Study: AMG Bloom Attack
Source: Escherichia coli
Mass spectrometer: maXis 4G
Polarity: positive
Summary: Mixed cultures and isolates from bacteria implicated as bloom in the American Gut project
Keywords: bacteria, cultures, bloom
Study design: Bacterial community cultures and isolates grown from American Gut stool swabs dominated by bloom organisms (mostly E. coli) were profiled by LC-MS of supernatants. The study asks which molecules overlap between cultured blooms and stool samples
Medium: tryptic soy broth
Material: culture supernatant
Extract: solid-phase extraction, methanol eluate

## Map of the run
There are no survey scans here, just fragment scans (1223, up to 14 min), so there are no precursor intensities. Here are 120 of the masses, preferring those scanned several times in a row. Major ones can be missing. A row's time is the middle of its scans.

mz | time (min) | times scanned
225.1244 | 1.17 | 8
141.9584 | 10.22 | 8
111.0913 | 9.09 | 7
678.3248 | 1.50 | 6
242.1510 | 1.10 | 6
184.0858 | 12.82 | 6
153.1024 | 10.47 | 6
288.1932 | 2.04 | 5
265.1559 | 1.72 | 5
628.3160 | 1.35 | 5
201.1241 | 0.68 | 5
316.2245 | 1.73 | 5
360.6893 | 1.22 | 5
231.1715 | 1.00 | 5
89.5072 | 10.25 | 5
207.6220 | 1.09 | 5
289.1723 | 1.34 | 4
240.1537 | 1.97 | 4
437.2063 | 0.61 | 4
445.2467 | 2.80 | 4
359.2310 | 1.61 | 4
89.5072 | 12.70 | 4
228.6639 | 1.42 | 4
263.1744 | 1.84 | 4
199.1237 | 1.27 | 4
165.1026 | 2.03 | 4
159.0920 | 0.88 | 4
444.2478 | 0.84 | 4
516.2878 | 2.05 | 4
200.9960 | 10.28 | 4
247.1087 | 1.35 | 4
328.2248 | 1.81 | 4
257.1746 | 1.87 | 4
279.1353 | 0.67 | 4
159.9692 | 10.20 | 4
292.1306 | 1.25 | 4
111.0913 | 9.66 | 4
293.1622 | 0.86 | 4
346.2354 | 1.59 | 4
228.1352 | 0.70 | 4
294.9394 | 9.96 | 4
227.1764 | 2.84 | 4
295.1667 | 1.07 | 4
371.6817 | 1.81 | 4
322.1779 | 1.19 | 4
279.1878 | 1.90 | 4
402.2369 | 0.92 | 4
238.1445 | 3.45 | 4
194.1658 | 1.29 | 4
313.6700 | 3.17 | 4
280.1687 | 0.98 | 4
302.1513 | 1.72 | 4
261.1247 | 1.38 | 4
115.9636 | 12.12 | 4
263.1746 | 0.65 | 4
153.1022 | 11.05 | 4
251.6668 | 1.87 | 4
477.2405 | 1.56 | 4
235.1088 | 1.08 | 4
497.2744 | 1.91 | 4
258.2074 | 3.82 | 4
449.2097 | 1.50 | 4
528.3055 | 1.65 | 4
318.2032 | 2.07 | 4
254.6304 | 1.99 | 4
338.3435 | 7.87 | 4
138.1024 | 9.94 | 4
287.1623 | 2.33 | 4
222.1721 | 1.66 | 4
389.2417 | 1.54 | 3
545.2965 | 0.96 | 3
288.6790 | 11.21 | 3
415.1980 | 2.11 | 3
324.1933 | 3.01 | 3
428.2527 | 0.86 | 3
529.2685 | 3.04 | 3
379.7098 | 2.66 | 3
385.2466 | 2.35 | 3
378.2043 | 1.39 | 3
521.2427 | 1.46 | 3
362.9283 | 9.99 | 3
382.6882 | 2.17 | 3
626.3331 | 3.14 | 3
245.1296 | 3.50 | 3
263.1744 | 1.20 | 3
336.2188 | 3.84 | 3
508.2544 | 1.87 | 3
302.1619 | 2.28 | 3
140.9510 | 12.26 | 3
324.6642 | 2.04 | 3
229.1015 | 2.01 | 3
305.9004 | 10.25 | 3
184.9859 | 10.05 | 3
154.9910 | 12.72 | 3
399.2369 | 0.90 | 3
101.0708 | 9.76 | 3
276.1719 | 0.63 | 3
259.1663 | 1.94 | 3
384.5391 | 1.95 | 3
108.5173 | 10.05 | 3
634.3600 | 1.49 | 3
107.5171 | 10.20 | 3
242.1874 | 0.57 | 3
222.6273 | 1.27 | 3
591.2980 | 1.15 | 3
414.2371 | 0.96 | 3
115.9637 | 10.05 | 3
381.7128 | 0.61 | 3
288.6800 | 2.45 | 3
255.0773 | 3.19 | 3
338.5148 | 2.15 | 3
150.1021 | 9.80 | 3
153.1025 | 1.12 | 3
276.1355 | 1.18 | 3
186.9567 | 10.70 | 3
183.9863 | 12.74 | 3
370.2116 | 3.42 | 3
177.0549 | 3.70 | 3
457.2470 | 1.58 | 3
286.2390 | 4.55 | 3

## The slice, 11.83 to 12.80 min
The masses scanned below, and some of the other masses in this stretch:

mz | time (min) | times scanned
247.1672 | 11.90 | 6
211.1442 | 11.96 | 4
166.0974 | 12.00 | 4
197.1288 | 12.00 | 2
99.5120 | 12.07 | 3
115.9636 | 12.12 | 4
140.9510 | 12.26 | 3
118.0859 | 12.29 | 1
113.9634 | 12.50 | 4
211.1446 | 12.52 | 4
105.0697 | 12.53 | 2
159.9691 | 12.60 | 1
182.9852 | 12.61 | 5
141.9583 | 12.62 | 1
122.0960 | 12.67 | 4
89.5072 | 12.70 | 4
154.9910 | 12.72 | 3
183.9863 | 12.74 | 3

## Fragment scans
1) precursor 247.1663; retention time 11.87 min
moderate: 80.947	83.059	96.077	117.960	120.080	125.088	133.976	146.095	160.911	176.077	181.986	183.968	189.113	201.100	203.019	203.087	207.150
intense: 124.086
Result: Ion formula probably C11H23N2O4+. Some main peaks are unassigned, so the spectrum may be mixed.

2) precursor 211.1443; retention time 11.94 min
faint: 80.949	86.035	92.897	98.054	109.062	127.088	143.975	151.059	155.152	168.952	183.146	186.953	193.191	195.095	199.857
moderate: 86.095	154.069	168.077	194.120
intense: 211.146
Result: Ion C11H19N2O2+, likely [M+H]+ of C11H18N2O2; structure open.

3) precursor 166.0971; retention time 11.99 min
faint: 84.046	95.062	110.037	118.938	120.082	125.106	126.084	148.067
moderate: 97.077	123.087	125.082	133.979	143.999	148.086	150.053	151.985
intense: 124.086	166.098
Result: Ion C8H12N3O+, likely [M+H]+ of C8H11N3O; structure open. A better scan would help confirm this.
Fragment ions:
  m/z 166.098 precursor
  m/z 148.086 C8H10N3+ (H2O lost)
  m/z 124.086 C6H10N3+ (C2H2O lost)
  m/z 97.077 C5H9N2+ (C3H3NO lost)
Possible structures for C8H11N3O [M+H]+ (probability):
  N-(2,5-dimethylpyrimidin-4-yl)acetamide, CC(=O)Nc1nc(C)ncc1C (in silico): 0.08
  CC(=O)Nc1cnc(C)nc1C (in silico): 0.04
  CC(=O)Nc1nc(C)cnc1C (in silico): 0.03
  none of these: 0.85

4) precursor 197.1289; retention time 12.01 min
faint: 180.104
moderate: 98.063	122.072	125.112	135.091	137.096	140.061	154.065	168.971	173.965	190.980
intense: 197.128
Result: Ion formula probably C10H17N2O2+. A better scan would help confirm this.

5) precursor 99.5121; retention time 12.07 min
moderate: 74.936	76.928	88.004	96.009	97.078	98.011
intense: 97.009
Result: Unknown.

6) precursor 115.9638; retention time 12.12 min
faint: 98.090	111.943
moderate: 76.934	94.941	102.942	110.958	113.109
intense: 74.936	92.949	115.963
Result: Reads as inorganic or metal-containing ion.

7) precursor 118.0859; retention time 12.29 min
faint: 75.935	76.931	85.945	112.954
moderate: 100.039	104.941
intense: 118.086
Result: Ion formula probably C5H12NO2+.

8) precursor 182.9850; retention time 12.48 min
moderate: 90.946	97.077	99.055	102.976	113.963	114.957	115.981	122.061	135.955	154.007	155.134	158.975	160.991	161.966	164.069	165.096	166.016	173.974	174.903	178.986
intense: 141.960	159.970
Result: Reads as inorganic or metal-containing ion. A better scan would help confirm this.

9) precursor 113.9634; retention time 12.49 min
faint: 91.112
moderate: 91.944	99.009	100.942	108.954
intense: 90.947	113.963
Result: Reads as inorganic or metal-containing ion.

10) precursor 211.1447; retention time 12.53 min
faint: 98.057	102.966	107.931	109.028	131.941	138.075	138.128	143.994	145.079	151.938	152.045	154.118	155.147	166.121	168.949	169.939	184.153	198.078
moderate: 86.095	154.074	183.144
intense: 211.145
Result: Ion formula probably C11H19N2O2+.

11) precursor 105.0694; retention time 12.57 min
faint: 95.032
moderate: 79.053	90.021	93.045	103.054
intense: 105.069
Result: Ion formula probably C8H9+.

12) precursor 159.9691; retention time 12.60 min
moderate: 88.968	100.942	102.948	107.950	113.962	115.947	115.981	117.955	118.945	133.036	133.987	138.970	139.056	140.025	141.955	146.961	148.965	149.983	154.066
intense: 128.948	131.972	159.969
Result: Reads as inorganic or metal-containing ion. A better scan would help confirm this.

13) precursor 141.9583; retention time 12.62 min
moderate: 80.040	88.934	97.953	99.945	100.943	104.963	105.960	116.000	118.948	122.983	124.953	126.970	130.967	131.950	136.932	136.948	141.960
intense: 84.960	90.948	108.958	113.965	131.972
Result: Reads as inorganic or metal-containing ion. A better scan would help confirm this.

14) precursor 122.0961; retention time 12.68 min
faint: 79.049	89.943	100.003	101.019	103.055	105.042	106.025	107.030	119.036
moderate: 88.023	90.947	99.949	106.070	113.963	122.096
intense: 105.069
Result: Ion formula C8H12N+; adduct and structure open. A better scan would help confirm this.
Fragment ions:
  m/z 122.096 precursor
  m/z 105.069 C8H9+ (NH3 lost)

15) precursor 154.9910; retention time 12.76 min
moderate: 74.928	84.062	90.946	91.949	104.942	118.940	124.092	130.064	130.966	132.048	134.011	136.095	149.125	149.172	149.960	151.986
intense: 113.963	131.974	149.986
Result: Reads as inorganic or metal-containing ion. A better scan would help confirm this.

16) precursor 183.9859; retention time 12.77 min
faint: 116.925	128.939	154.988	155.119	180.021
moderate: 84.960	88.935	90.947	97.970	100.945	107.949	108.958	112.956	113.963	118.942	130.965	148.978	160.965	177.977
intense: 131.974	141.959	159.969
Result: Reads as inorganic or metal-containing ion.

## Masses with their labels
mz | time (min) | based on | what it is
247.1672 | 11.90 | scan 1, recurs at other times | tentatively C11H23N2O4+ (the spectrum may be mixed) (perhaps background, or a peak's tail)
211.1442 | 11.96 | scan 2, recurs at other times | probably C11H18N2O2 [M+H]+ (perhaps background, or a peak's tail)
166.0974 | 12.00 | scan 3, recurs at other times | probably C8H11N3O [M+H]+ (perhaps background, or a peak's tail)
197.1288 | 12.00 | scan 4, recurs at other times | tentatively C10H17N2O2+ (perhaps background, or a peak's tail)
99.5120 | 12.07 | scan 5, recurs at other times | unknown (perhaps background, or a peak's tail)
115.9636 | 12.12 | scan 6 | probably an inorganic or metal-containing ion
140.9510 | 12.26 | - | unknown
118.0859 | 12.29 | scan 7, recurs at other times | tentatively C5H12NO2+ (perhaps background, or a peak's tail)
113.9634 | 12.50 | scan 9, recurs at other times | probably an inorganic or metal-containing ion (perhaps background, or a peak's tail)
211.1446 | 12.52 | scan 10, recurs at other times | tentatively C11H19N2O2+ (perhaps background, or a peak's tail)
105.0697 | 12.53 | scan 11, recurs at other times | tentatively C8H9+ (perhaps background, or a peak's tail)
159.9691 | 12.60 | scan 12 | probably an inorganic or metal-containing ion
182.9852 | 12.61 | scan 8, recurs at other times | probably an inorganic or metal-containing ion (perhaps background, or a peak's tail)
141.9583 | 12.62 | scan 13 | probably an inorganic or metal-containing ion
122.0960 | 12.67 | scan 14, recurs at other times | probably C8H12N+ (perhaps background, or a peak's tail)
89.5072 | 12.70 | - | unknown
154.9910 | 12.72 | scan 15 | probably an inorganic or metal-containing ion
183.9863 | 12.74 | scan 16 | probably an inorganic or metal-containing ion